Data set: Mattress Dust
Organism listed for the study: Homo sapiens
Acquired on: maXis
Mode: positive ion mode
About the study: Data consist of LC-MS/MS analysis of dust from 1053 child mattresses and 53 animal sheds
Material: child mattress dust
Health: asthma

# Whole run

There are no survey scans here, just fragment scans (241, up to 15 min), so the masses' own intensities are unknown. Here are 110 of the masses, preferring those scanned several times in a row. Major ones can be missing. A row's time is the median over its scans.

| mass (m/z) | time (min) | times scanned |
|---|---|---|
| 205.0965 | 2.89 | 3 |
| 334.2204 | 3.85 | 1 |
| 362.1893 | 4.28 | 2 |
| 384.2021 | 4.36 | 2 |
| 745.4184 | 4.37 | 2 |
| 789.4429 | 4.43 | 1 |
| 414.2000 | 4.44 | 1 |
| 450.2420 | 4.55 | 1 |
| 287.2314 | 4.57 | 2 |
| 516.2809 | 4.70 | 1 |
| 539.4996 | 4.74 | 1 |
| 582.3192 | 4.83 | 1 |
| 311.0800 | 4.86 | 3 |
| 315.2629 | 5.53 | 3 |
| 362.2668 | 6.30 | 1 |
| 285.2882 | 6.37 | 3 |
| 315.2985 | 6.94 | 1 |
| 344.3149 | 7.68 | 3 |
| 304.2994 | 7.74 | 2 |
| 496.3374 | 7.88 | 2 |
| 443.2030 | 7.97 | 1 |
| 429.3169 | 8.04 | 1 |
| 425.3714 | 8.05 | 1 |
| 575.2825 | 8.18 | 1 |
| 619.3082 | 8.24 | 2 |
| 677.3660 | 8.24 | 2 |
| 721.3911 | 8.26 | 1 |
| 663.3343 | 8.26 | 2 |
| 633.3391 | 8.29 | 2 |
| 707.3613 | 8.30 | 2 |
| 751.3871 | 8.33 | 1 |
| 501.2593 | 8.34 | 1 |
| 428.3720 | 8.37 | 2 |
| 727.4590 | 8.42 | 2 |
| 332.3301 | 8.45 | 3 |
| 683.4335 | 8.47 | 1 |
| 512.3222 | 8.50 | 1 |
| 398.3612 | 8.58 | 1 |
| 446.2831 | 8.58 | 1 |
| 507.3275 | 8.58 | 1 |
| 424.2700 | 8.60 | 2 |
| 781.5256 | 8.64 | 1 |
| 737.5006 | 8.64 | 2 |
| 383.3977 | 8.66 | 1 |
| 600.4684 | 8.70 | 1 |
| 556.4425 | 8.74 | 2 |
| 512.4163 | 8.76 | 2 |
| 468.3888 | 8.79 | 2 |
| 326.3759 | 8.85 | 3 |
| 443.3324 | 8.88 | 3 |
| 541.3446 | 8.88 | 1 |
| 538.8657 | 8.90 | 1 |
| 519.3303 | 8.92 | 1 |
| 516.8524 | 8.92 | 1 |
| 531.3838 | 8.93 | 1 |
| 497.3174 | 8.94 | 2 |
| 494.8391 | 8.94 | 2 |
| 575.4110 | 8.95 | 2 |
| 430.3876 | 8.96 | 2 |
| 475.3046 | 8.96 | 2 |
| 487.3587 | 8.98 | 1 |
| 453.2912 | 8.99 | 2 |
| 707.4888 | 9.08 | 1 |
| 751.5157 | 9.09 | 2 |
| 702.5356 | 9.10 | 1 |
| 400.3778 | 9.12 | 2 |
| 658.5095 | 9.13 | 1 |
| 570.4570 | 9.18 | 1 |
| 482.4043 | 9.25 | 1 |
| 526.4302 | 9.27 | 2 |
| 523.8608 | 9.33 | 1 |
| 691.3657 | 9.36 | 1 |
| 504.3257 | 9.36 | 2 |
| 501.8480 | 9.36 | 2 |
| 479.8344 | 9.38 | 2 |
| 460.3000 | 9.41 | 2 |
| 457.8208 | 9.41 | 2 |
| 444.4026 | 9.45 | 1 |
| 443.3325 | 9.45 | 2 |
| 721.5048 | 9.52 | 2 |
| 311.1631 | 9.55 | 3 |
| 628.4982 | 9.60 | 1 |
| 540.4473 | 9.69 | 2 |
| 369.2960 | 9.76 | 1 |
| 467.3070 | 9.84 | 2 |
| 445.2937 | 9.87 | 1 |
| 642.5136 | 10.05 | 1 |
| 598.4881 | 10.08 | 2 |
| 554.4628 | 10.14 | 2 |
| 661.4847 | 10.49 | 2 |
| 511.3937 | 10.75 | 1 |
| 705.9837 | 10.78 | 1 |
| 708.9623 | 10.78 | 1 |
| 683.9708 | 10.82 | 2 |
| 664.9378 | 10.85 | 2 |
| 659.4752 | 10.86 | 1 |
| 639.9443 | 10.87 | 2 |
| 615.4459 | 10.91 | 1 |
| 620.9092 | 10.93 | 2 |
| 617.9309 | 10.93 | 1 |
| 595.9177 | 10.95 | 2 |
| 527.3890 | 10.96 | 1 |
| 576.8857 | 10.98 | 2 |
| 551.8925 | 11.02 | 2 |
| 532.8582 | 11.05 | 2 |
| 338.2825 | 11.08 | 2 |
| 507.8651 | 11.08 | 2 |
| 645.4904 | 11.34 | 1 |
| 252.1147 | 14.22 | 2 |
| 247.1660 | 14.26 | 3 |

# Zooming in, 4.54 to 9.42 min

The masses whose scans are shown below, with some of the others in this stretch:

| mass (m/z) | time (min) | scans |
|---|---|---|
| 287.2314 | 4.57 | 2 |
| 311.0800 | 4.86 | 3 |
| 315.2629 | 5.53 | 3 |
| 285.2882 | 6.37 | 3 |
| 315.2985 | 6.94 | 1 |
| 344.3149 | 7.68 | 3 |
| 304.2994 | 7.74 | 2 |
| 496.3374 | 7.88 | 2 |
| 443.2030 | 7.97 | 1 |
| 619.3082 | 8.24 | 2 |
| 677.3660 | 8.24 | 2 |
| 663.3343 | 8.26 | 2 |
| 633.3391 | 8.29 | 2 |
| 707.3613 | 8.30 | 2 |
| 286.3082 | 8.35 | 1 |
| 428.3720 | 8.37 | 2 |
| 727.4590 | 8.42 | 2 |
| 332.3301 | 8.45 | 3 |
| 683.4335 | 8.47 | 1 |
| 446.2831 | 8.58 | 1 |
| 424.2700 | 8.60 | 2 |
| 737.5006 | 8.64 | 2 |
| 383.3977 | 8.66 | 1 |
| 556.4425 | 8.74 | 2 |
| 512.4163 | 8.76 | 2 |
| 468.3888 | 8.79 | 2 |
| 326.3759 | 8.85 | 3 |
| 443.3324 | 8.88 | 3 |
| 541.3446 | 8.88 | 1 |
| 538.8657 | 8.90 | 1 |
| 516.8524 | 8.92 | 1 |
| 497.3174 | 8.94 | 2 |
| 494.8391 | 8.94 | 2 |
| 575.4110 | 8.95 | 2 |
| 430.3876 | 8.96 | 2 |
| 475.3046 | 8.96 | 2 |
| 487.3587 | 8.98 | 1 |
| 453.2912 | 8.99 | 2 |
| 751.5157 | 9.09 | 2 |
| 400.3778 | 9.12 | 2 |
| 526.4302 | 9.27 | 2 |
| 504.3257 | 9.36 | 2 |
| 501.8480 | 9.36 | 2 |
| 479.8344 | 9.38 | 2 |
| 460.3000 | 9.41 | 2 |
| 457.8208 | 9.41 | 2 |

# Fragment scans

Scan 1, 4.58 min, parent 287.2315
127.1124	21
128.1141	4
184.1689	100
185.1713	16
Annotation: [M+H]+ of C15H30N2O3, probably carboxymethyl-dimethyl-[3-(octanoylamino)propyl]azanium, CCCCCCCC(=O)NCCC[N+](C)(C)CC(=O)[O-].
Candidates for C15H30N2O3 [M+H]+, with the chance of each: 82% carboxymethyl-dimethyl-[3-(octanoylamino)propyl]azanium, CCCCCCCC(=O)NCCC[N+](C)(C)CC(=O)[O-] | 18% not listed
Peaks: 184.1689 C11H22NO+ from *CCCNC(=O)CCCCCCC | 127.1124 C8H15O+ from *C(=O)CCCCCCC

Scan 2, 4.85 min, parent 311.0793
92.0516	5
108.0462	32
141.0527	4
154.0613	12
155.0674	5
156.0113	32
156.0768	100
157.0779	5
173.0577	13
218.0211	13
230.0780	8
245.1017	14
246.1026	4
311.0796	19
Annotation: [M+H]+ of C12H14N4O4S, probably Sulfadimethoxine, COc1cc(NS(=O)(=O)c2ccc(N)cc2)nc(OC)n1. Class: Benzene and substituted derivatives.
Candidates for C12H14N4O4S [M+H]+, with the chance of each: 78% Sulfadimethoxine, COc1cc(NS(=O)(=O)c2ccc(N)cc2)nc(OC)n1 | 9% sulphamoprine, COc1cc(OC)nc(NS(=O)(=O)c2ccc(N)cc2)n1 | 5% Sulfadoxine, COc1ncnc(NS(=O)(=O)c2ccc(N)cc2)c1OC | 8% not listed
Peaks: 311.0796 C12H15N4O4S+ (precursor) | 245.1017 C12H13N4O2+ (loss of H2O2S) | 156.0768 C6H10N3O2+ from *Nc1cc(OC)nc(OC)n1 | 156.0113 C6H6NO2S+ from *S(=O)(=O)c1ccc(N)cc1 | 154.0613 C6H8N3O2+ from *Nc1cc(OC)nc(OC)n1 | 92.0516 C3H10NS+

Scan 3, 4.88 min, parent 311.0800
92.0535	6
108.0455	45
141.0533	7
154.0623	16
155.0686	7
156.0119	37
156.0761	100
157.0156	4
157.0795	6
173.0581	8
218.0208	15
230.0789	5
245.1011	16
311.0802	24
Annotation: [M+H]+ of C12H14N4O4S, probably Sulfadimethoxine, COc1cc(NS(=O)(=O)c2ccc(N)cc2)nc(OC)n1.
Candidates for C12H14N4O4S [M+H]+, with the chance of each: 78% Sulfadimethoxine, COc1cc(NS(=O)(=O)c2ccc(N)cc2)nc(OC)n1 | 9% sulphamoprine, COc1cc(OC)nc(NS(=O)(=O)c2ccc(N)cc2)n1 | 5% Sulfadoxine, COc1ncnc(NS(=O)(=O)c2ccc(N)cc2)c1OC | 8% not listed
Peaks: 311.0802 C12H15N4O4S+ (precursor) | 245.1011 C12H13N4O2+ (loss of H2O2S) | 156.0761 C6H10N3O2+ from *Nc1cc(OC)nc(OC)n1 | 156.0119 C6H6NO2S+ from *S(=O)(=O)c1ccc(N)cc1 | 108.0455 C6H6NO+ | 92.0535 C3H10NS+

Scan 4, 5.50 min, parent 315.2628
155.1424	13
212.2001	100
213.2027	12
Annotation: [M+H]+ of C17H34N2O3; best candidate, uncertain: 2-[3-(decanoylamino)propyl-dimethylazaniumyl]acetate, CCCCCCCCCC(=O)NCCC[N+](C)(C)CC(=O)[O-].
Candidates for C17H34N2O3 [M+H]+, with the chance of each: 54% 2-[3-(decanoylamino)propyl-dimethylazaniumyl]acetate, CCCCCCCCCC(=O)NCCC[N+](C)(C)CC(=O)[O-] | 46% not listed
Peaks: 212.2001 C13H26NO+ | 155.1424 C10H19O+

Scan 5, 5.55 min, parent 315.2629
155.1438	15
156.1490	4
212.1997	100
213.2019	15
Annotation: [M+H]+ of C17H34N2O3; best candidate, uncertain: 2-[3-(decanoylamino)propyl-dimethylazaniumyl]acetate, CCCCCCCCCC(=O)NCCC[N+](C)(C)CC(=O)[O-].
Candidates for C17H34N2O3 [M+H]+, with the chance of each: 54% 2-[3-(decanoylamino)propyl-dimethylazaniumyl]acetate, CCCCCCCCCC(=O)NCCC[N+](C)(C)CC(=O)[O-] | 46% not listed
Peaks: 212.1997 C13H26NO+ | 155.1438 C10H19O+

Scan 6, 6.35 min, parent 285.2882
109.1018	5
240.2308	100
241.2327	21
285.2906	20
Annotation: Likely N-[3-(Dimethylamino)propyl]dodecanamide, CCCCCCCCCCCC(=O)NCCCN(C)C or a close isomer (C17H36N2O, [M+H]+). Class: Fatty Acyls.
Peaks: 285.2906 C17H37N2O+ (precursor) | 240.2308 C15H30NO+ (loss of C2H7N) | 109.1018 C8H13+

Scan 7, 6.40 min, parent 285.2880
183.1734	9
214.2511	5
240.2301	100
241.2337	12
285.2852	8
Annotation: Tentatively N-[3-(Dimethylamino)propyl]dodecanamide, CCCCCCCCCCCC(=O)NCCCN(C)C or a related isomer (C17H36N2O, [M+H]+).
Peaks: 240.2301 C15H30NO+ (loss of C2H7N) | 214.2511 C14H32N+ (loss of C3H5NO) | 183.1734 C12H23O+

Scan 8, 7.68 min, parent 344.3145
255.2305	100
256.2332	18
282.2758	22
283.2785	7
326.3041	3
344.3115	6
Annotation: Best ion formula, uncertain: C20H42NO3+.
Peaks: 282.2758 C18H36NO+ (loss of C2H6O2) | 255.2305 C16H31O2+ (loss of C4H11NO)

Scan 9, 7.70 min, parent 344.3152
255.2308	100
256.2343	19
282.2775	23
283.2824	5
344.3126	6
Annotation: Best ion formula, uncertain: C20H42NO3+.
Peaks: 344.3126 C20H42NO3+ (precursor) | 282.2775 C18H36NO+ (loss of C2H6O2) | 255.2308 C16H31O2+ (loss of C4H11NO)

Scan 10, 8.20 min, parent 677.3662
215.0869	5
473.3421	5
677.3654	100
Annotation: Best ion formula, uncertain: C35H58KO10+. Another ion of the same compound would help confirm this.
Peaks: 677.3654 C35H58KO10+ (precursor) | 215.0869 C17H11+

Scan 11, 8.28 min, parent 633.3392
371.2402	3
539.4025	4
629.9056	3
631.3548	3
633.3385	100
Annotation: Best ion formula, uncertain: C33H54KO9+. Another ion of the same compound would help confirm this.

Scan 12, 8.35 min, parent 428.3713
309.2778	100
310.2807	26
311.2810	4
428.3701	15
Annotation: Ion C25H50NO4+, likely [M]+ of C25H50NO4; structure open.
Candidates for C25H50NO4 [M]+, with the chance of each: 38% CCCCCCCCC=CCCCCCCCC(=O)OCC[N+](C)(CCO)CCO | 62% not listed
Peaks: 428.3701 C25H50NO4+ (precursor) | 309.2778 C20H37O2+

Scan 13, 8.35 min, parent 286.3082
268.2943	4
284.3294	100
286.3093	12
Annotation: Best ion formula, uncertain: C18H40NO+. A better scan would help confirm this. Much of the strong signal is not assigned to this ion.

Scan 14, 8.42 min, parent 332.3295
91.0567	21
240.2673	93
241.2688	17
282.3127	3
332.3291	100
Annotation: Tentatively dodecyl-[(4-ethylphenyl)methyl]-dimethylazanium, CCCCCCCCCCCC[N+](C)(C)Cc1ccc(CC)cc1 or a related isomer (C23H42N, [M]+). A better scan would help confirm this.
Peaks: 332.3291 C23H42N+ (precursor) | 240.2673 C16H34N+ (loss of C7H8)

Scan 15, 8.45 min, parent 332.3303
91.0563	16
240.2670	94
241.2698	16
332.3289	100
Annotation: Tentatively dodecyl-[(4-ethylphenyl)methyl]-dimethylazanium, CCCCCCCCCCCC[N+](C)(C)Cc1ccc(CC)cc1 or a related isomer (C23H42N, [M]+). A better scan would help confirm this.
Peaks: 332.3289 C23H42N+ (precursor) | 240.2670 C16H34N+ (loss of C7H8)

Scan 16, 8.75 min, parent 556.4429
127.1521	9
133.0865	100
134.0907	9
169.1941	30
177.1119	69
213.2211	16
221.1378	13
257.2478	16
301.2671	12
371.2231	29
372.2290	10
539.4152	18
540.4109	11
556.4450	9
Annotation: Tentatively Octaethylene glycol monododecyl ether, CCCCCCCCCCCCOCCOCCOCCOCCOCCOCCOCCOCCO or a related isomer (C28H58O9, [M+NH4]+). Class: Organooxygen compounds.
Peaks: 556.4450 C28H62NO9+ (precursor) | 540.4109 C27H58NO9+ (loss of CH4) | 539.4152 C28H59O9+ (loss of NH3) | 371.2231 C16H35O9+ | 257.2478 C16H33O2+ | 221.1378 C10H21O5+ | 213.2211 C14H29O+ | 169.1941 C12H25+

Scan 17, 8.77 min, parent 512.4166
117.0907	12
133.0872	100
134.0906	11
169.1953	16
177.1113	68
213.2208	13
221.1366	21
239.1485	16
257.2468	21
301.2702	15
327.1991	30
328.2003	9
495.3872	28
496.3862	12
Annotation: Tentatively Dodecylheptaglycol, CCCCCCCCCCCCOCCOCCOCCOCCOCCOCCOCCO or a related isomer (C26H54O8, [M+NH4]+). Class: Organooxygen compounds.
Peaks: 496.3862 C25H54NO8+ (loss of CH4) | 495.3872 C26H55O8+ (loss of NH3) | 327.1991 C14H31O8+ | 257.2468 C16H33O2+ | 239.1485 C10H23O6+ | 221.1366 C10H21O5+ | 213.2208 C14H29O+ | 169.1953 C12H25+ | 117.0907 C6H13O2+

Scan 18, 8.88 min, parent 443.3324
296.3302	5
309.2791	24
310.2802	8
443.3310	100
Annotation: Ion C23H48NaO6+, likely [M+Na]+ of C23H48O6; structure open. Class: Organooxygen compounds. Another ion of the same compound would help confirm this.

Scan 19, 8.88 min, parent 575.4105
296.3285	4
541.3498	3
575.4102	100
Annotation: Best ion formula, uncertain: C29H60NaO9+. Another ion of the same compound would help confirm this.

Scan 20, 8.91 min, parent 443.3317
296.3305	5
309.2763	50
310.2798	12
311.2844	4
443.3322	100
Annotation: Ion C23H48NaO6+, likely [M+Na]+ of C23H48O6; structure open. Class: Organooxygen compounds. Another ion of the same compound would help confirm this.

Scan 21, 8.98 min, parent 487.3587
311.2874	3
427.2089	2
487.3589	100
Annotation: Best ion formula, uncertain: C25H52NaO7+. Another ion of the same compound would help confirm this.

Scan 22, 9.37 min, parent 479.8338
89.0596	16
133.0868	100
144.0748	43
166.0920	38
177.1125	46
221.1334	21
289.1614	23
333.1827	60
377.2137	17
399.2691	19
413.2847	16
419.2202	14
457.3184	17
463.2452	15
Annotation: Fragments with one fitting formula: 144.0748 C5H10N3O2+, 89.0596 C4H9O2+. Possible markers: 89.0596 (polyethylene glycol unit).

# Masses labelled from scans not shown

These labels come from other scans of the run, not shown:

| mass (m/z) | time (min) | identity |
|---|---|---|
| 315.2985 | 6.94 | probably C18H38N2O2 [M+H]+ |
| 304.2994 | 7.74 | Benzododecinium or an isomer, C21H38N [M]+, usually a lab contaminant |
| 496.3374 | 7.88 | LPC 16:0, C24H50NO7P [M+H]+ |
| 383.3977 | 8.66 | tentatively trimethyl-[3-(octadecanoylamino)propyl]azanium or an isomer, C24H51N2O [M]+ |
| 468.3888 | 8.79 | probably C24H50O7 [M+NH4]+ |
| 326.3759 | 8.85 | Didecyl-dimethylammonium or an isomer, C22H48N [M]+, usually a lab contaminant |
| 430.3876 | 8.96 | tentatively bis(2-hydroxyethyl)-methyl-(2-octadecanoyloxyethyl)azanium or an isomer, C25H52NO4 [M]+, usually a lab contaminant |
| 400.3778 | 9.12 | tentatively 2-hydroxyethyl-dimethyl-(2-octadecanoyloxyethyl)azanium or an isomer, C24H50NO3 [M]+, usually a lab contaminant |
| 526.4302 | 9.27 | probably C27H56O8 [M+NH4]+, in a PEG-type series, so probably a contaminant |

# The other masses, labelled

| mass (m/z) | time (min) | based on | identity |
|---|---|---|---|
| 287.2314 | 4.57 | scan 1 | likely carboxymethyl-dimethyl-[3-(octanoylamino)propyl]azanium, C15H30N2O3 [M+H]+, usually a lab contaminant |
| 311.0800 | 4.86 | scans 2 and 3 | likely Sulfadimethoxine, C12H14N4O4S [M+H]+, often an added standard |
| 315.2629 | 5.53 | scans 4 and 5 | tentatively 2-[3-(decanoylamino)propyl-dimethylazaniumyl]acetate, C17H34N2O3 [M+H]+, usually a lab contaminant |
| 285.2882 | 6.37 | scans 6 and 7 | likely N-[3-(Dimethylamino)propyl]dodecanamide or an isomer, C17H36N2O [M+H]+, usually a lab contaminant |
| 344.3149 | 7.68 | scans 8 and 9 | tentatively C20H42NO3+ |
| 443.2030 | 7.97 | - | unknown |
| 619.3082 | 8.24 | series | probably an ethoxylated polymer, in a series 44.026 Da apart in neutral mass |
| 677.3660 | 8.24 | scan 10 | tentatively C35H58KO10+, in a PEG-type series, so probably a contaminant |
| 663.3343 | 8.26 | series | probably an ethoxylated polymer, in a series 44.026 Da apart in neutral mass |
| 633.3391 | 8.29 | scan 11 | tentatively C33H54KO9+, in a PEG-type series, so probably a contaminant |
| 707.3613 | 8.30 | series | probably an ethoxylated polymer, in a series 44.026 Da apart in neutral mass |
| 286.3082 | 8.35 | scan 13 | tentatively C18H40NO+ (the spectrum may be mixed) |
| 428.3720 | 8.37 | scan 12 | probably C25H50NO4 [M]+ |
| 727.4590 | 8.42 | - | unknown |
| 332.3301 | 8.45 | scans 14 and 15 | tentatively dodecyl-[(4-ethylphenyl)methyl]-dimethylazanium or an isomer, C23H42N [M]+, usually a lab contaminant |
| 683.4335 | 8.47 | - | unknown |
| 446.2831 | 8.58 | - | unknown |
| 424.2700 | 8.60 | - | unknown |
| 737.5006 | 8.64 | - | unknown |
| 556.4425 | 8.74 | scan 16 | tentatively Octaethylene glycol monododecyl ether or an isomer, C28H58O9 [M+NH4]+, usually a lab contaminant |
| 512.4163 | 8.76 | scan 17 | tentatively Dodecylheptaglycol or an isomer, C26H54O8 [M+NH4]+, usually a lab contaminant |
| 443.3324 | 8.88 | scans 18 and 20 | probably C23H48O6 [M+Na]+, in a PEG-type series, so probably a contaminant |
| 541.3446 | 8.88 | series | probably an ethoxylated polymer, in a series 44.026 Da apart in neutral mass |
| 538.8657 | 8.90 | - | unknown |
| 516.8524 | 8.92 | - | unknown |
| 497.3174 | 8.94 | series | probably an ethoxylated polymer, in a series 44.026 Da apart in neutral mass |
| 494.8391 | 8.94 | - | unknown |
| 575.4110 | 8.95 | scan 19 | tentatively C29H60NaO9+, in a PEG-type series, so probably a contaminant |
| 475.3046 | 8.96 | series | probably an ethoxylated polymer, in a series 44.026 Da apart in neutral mass |
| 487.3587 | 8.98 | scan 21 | tentatively C25H52NaO7+, in a PEG-type series, so probably a contaminant |
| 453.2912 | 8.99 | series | probably an ethoxylated polymer, in a series 44.026 Da apart in neutral mass |
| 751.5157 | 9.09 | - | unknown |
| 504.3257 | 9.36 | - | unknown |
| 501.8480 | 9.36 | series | probably an ethoxylated polymer, in a series 44.026 Da apart in neutral mass |
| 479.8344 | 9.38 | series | probably an ethoxylated polymer, in a series 44.026 Da apart in neutral mass |
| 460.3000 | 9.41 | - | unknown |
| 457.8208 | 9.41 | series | probably an ethoxylated polymer, in a series 44.026 Da apart in neutral mass |